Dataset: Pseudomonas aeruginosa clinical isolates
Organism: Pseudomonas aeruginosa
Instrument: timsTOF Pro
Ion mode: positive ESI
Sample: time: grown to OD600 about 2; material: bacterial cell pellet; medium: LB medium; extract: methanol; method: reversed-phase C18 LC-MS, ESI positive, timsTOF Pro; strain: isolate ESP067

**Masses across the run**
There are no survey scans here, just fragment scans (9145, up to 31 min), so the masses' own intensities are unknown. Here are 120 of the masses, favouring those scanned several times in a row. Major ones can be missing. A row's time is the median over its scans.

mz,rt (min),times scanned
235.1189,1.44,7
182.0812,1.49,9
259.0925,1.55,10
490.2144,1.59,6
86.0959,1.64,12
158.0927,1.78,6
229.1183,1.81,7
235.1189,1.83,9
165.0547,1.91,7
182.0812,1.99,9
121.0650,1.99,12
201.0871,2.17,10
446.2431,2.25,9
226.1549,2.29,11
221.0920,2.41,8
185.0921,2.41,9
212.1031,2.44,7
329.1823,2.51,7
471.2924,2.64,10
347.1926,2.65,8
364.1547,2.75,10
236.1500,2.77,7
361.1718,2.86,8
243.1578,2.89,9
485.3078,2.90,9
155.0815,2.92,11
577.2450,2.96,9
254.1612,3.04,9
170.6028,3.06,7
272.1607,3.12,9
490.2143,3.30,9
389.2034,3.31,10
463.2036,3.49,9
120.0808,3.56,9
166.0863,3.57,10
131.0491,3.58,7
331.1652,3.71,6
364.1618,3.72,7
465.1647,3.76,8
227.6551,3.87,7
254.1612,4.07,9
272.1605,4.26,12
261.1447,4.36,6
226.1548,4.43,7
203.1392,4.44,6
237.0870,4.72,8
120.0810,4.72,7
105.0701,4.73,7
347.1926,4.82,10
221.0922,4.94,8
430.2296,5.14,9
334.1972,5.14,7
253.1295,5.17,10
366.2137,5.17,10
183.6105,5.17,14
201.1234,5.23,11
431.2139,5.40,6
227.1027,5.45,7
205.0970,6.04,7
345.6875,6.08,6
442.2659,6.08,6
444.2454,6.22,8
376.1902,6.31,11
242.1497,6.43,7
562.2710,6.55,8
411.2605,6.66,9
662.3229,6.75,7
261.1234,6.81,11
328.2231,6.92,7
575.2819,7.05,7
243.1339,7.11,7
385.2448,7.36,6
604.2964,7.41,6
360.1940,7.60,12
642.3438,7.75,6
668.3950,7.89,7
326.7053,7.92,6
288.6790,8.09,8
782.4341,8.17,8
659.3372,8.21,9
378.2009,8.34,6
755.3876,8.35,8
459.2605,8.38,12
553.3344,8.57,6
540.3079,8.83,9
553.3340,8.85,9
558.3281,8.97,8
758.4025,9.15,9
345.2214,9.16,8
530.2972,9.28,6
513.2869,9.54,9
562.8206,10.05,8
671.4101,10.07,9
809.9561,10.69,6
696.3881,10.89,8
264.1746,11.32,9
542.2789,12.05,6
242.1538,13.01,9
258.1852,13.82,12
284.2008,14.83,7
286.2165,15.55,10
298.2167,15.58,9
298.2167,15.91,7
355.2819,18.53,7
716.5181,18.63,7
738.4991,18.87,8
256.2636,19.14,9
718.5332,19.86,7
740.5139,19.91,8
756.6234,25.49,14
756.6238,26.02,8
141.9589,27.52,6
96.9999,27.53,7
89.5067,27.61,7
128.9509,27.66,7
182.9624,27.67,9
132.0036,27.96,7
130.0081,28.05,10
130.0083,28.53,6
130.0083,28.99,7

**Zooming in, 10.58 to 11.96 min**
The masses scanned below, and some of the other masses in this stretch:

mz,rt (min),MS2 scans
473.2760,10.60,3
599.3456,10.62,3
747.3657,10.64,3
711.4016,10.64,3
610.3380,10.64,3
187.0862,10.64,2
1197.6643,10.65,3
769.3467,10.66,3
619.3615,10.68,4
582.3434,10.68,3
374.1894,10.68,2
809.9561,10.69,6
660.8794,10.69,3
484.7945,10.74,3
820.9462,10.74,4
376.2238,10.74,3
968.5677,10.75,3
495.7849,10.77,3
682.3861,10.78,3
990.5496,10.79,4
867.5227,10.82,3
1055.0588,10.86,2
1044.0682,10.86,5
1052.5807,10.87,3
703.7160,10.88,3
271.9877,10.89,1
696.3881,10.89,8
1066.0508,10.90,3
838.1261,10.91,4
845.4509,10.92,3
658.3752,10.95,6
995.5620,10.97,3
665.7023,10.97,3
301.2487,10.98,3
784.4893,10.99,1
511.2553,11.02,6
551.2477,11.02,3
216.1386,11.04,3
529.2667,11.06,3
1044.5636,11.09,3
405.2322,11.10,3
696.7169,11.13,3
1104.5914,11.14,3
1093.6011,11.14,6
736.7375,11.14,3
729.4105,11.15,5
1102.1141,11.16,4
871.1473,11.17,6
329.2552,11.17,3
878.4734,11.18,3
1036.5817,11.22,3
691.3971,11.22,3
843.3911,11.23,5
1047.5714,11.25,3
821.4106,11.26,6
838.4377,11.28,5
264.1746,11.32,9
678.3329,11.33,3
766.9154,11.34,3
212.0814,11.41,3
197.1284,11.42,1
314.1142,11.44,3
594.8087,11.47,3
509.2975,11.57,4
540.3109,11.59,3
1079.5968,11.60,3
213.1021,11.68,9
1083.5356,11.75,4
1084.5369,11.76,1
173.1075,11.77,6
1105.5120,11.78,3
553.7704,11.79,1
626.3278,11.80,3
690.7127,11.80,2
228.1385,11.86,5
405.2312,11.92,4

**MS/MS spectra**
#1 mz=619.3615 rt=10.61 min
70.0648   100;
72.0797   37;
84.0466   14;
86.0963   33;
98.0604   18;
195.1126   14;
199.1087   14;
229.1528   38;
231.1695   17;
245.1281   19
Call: Fragments with one fitting formula: 98.0604 C5H8NO+, 86.0963 C5H12N+, 70.0648 C4H8N+. No confident formula. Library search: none.

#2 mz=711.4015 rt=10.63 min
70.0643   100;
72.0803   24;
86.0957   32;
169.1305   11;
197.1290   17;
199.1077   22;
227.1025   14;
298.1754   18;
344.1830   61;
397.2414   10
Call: Fragments with one fitting formula: 72.0803 C4H10N+. No confident formula. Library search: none.

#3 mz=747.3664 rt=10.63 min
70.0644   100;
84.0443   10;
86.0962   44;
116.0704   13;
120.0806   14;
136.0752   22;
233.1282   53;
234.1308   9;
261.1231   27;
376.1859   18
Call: Fragments with one fitting formula: 120.0806 C8H10N+, 116.0704 C5H10NO2+, 86.0962 C5H12N+, 84.0443 C4H6NO+. No confident formula. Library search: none.

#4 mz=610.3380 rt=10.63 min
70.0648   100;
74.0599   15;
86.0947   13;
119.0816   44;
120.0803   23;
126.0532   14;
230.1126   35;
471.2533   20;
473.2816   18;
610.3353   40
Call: Ion formula probably C36H44N5O4+. Estimated probability 0.58.
Peaks:
  610.3353: C36H44N5O4+ precursor
  473.2816: C30H37N2O3+
  471.2533: C31H35O4+
  126.0532: C4H6N4O+•
  120.0803: C8H10N+
  119.0816: C4H11N2O2+
  74.0599: C3H8NO+
  70.0648: C4H8N+

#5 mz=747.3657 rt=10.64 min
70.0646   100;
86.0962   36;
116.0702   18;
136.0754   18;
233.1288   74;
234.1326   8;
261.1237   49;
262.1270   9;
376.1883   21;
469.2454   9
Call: Fragments with one fitting formula: 116.0702 C5H10NO2+, 86.0962 C5H12N+, 70.0646 C4H8N+. No confident formula. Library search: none.

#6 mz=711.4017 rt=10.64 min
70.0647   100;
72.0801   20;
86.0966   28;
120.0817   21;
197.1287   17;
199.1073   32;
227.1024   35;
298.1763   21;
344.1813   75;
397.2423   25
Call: Fragments with one fitting formula: 86.0966 C5H12N+, 70.0647 C4H8N+. No confident formula. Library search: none.

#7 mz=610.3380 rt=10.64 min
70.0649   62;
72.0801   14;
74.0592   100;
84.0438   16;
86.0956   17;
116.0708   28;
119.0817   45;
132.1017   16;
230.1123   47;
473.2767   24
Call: Fragments with one fitting formula: 132.1017 C6H14NO2+, 119.0817 C4H11N2O2+, 116.0708 C5H10NO2+, 84.0438 C4H6NO+, 70.0649 C4H8N+. No confident formula. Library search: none.

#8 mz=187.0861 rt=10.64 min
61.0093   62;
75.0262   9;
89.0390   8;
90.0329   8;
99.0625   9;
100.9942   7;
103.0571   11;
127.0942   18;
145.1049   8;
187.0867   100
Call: Ion formula probably C11H11N2O+.

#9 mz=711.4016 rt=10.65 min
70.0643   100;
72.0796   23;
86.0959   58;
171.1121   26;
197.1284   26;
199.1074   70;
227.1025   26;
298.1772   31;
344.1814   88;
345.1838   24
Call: Fragments with one fitting formula: 86.0959 C5H12N+. No confident formula. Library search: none.

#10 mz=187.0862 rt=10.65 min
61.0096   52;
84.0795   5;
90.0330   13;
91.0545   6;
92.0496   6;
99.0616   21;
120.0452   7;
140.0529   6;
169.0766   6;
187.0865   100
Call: Ion formula probably C11H11N2O+. A better scan would help confirm this.

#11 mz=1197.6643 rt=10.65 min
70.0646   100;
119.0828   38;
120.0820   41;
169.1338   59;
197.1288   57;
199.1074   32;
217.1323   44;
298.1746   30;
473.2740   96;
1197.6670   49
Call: Fragments with one fitting formula: 169.1338 C9H17N2O+, 70.0646 C4H8N+. No confident formula. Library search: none.

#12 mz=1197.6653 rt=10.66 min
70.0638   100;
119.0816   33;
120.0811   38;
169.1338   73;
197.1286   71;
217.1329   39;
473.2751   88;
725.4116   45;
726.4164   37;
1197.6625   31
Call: Fragments with one fitting formula: 169.1338 C9H17N2O+, 120.0811 C8H10N+, 119.0816 C4H11N2O2+. No confident formula. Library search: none.

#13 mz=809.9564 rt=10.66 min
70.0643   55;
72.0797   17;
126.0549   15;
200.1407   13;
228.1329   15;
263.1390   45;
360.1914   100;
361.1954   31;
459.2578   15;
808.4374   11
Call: Fragments with one fitting formula: 126.0549 C6H8NO2+. No confident formula. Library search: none.

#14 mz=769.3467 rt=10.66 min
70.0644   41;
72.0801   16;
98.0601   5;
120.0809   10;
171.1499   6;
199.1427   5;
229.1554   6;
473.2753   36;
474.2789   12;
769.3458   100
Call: Fragments with one fitting formula: 171.1499 C9H19N2O+, 120.0809 C8H10N+, 98.0601 C5H8NO+, 72.0801 C4H10N+. No confident formula. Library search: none.

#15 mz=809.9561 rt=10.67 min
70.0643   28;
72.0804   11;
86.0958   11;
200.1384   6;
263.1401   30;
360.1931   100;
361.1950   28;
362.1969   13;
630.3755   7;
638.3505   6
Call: Fragments with one fitting formula: 72.0804 C4H10N+. No confident formula. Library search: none.

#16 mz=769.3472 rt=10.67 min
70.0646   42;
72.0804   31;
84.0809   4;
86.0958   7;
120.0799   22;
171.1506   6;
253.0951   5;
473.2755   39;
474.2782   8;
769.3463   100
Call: Fragments with one fitting formula: 86.0958 C5H12N+, 84.0809 C5H10N+, 72.0804 C4H10N+, 70.0646 C4H8N+. No confident formula. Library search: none.

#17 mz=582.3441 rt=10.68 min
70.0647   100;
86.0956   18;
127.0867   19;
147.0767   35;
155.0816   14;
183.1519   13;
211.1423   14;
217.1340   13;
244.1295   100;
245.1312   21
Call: Fragments with one fitting formula: 155.0816 C7H11N2O2+, 147.0767 C5H11N2O3+, 127.0867 C6H11N2O+, 70.0647 C4H8N+. No confident formula. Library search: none.

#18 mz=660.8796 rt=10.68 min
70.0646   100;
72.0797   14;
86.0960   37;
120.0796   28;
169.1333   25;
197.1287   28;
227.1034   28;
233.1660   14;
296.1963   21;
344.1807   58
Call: Fragments with one fitting formula: 86.0960 C5H12N+, 70.0646 C4H8N+. No confident formula. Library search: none.

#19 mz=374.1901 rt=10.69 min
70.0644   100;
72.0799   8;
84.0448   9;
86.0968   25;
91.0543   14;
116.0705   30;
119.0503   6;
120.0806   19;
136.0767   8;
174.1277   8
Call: Fragments with one fitting formula: 174.1277 C12H16N+, 120.0806 C8H10N+, 116.0705 C5H10NO2+, 91.0543 C7H7+, 86.0968 C5H12N+, 84.0448 C4H6NO+. No confident formula. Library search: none.

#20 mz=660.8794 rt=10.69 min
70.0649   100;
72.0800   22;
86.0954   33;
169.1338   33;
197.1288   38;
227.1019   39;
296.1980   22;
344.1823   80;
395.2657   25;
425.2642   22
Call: Fragments with one fitting formula: 169.1338 C9H17N2O+, 70.0649 C4H8N+. No confident formula. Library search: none.

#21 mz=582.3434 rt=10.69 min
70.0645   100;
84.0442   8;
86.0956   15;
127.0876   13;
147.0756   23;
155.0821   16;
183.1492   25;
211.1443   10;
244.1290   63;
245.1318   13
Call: Fragments with one fitting formula: 155.0821 C7H11N2O2+, 84.0442 C4H6NO+, 70.0645 C4H8N+. No confident formula. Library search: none.

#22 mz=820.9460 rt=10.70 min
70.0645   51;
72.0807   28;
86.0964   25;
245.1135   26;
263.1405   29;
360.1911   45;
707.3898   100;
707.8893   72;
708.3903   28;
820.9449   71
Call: Fragments with one fitting formula: 86.0964 C5H12N+, 72.0807 C4H10N+, 70.0645 C4H8N+. No confident formula. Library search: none.

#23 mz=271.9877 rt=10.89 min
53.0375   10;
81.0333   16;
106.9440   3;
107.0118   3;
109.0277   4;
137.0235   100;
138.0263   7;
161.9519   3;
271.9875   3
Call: Ion formula probably C11H8Cl2NO3+. Estimated probability 0.78.
Peaks:
  271.9875: C11H8Cl2NO3+ precursor
  137.0235: C7H5O3+
  109.0277: C6H5O2+
  81.0333: C5H5O+

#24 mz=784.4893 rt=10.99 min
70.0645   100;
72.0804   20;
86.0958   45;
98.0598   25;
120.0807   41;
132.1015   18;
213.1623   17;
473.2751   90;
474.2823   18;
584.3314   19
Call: Fragments with one fitting formula: 120.0807 C8H10N+, 98.0598 C5H8NO+, 86.0958 C5H12N+, 72.0804 C4H10N+, 70.0645 C4H8N+. No confident formula. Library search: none.

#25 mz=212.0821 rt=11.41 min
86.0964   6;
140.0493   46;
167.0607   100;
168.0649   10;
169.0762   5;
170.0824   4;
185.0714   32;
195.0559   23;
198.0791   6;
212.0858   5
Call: C12H10N3O+; most likely C12H9N3O as [M+H]+. No structure assigned. Estimated probability 0.99.
Peaks:
  195.0559: C12H7N2O+ (NH3 lost)
  185.0714: C11H9N2O+ (HCN lost)
  169.0762: C11H9N2+ (HNCO lost)
  167.0607: C11H7N2+ (CH3NO lost)
  140.0493: C10H6N+ (C2H4N2O lost)

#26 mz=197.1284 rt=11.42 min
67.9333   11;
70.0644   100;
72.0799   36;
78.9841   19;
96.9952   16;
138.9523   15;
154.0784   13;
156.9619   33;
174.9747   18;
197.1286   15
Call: C10H17N2O2+; most likely C10H16N2O2 as [M+H]+. No structure assigned. Estimated probability 0.72.
Peaks:
  197.1286: C10H17N2O2+ precursor
  72.0799: C4H10N+
  70.0644: C4H8N+
Candidates for C10H18N2O3 [M+H-H2O]+, with the chance of each:
  Valylproline, CC(C)C(N)C(=O)N1CCCC1C(=O)O: 18%
  other: 82%

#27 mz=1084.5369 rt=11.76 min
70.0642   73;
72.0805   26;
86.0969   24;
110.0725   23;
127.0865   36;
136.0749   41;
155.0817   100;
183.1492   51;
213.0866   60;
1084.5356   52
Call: Fragments with one fitting formula: 155.0817 C7H11N2O2+, 127.0865 C6H11N2O+, 86.0969 C5H12N+, 72.0805 C4H10N+. No confident formula. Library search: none.

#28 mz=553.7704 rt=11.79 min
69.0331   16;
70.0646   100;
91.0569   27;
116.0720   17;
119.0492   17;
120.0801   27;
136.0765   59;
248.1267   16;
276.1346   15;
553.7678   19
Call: Fragments with one fitting formula: 70.0646 C4H8N+. No confident formula. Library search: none.

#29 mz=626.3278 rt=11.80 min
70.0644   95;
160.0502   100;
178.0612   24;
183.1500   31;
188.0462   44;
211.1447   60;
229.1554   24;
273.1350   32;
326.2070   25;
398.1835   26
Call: C31H44N7O7+; most likely C31H43N7O7 as [M+H]+. No structure assigned. A better scan would help confirm this. Estimated probability 0.78.
Peaks:
  398.1835: C20H24N5O4+
  326.2070: C16H28N3O4+
  273.1350: C14H17N4O2+
  229.1554: C11H21N2O3+
  211.1447: C11H19N2O2+
  188.0462: C9H6N3O2+
  183.1500: C10H19N2O+
  178.0612: C8H8N3O2+
  160.0502: C8H6N3O+
  70.0644: C4H8N+

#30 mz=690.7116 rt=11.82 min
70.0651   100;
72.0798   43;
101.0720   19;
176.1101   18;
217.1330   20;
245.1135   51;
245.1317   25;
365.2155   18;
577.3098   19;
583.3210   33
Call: Ion formula probably C46H92NO2+. Much of the strong signal is not assigned to this ion.

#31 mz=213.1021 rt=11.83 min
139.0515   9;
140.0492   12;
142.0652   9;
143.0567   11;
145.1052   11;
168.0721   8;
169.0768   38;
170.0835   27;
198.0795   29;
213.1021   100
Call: C13H13N2O+; most likely C13H12N2O as [M+H]+. No structure assigned. Estimated probability 0.92.
Peaks:
  213.1021: C13H13N2O+ precursor
  198.0795: C12H10N2O+•
  170.0835: C11H10N2+•
  169.0768: C11H9N2+ (C2H4O lost)
  142.0652: C10H8N+ (C3H5NO lost)
  140.0492: C10H6N+ (C3H7NO lost)
Candidates for C13H12N2O [M+H]+, with the chance of each:
  Harmine, COc1ccc2c(c1)[nH]c1c(C)nccc12: 28%
  6-Methoxyharman, COc1ccc2[nH]c3c(C)nccc3c2c1: 13%
  1-ethyl-9H-pyrido[3,4-b]indol-8-ol, CCc1nccc2c1[nH]c1c(O)cccc12: 4%
  other: 55%

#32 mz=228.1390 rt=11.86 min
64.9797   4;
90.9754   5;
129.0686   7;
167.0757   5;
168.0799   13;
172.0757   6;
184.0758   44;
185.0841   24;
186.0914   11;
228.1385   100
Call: Neutral losses: C3H6 to 186.0914, C4H8 to 172.0757. Ranked ion formulas (unconfirmed): C15H18NO+, score 0.46. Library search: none.

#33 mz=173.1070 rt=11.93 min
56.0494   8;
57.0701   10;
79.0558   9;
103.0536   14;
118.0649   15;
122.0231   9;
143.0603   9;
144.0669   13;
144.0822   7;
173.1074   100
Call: The ion is C11H13N2+. Estimated probability 0.92.
Peaks:
  173.1074: C11H13N2+ precursor
  143.0603: C9H7N2+ (C2H6 lost)
  118.0649: C8H8N+ (C3H5N lost)
  103.0536: C8H7+ (C3H6N2 lost)
  57.0701: C4H9+
  56.0494: C3H6N+

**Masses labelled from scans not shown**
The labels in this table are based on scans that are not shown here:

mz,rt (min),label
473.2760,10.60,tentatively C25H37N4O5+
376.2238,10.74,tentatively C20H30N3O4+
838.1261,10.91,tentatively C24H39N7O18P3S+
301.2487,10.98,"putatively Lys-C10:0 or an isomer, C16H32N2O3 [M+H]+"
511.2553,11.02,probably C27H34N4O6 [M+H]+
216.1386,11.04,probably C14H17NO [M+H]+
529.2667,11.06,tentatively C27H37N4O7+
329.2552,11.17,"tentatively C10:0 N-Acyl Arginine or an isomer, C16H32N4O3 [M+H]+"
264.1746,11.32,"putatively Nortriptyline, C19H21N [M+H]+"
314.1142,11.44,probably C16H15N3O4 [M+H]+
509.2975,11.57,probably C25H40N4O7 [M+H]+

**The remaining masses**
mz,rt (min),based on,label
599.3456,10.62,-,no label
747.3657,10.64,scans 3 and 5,no label
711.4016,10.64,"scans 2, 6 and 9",no label
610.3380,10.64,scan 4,tentatively C36H44N5O4+
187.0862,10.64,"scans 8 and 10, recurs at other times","tentatively C11H11N2O+ (perhaps background, or a peak's tail)"
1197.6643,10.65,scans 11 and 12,no label
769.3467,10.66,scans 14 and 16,no label
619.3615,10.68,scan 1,no label
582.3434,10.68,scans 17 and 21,no label
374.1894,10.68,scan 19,no label
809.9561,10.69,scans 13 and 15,no label
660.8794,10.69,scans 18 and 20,no label
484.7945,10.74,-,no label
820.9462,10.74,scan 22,no label
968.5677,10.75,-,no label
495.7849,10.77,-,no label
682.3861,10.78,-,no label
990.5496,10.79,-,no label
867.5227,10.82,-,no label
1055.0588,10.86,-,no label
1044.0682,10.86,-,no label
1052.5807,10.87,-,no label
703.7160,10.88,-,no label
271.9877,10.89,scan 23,tentatively C11H8Cl2NO3+
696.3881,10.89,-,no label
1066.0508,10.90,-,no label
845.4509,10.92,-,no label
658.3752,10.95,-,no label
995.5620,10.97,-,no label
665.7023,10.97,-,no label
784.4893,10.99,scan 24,no label
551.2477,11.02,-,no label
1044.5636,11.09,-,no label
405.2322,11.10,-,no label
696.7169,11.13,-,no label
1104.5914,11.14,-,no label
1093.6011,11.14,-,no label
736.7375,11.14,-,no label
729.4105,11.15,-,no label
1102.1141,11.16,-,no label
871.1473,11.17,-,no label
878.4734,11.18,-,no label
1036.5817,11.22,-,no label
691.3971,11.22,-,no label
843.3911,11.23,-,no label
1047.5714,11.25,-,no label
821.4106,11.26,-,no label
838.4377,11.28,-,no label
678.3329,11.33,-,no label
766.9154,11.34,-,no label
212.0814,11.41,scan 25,probably C12H9N3O [M+H]+
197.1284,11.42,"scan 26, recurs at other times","probably C10H16N2O2 [M+H]+ (perhaps background, or a peak's tail)"
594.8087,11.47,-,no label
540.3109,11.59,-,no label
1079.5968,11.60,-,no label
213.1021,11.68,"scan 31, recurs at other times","probably C13H12N2O [M+H]+ (perhaps background, or a peak's tail)"
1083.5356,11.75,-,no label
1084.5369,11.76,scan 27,no label
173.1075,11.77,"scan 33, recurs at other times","C11H13N2+ (perhaps background, or a peak's tail)"
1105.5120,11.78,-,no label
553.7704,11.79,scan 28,no label
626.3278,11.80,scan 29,probably C31H43N7O7 [M+H]+
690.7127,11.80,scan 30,tentatively C46H92NO2+ (the spectrum may be mixed)
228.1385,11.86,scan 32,no label
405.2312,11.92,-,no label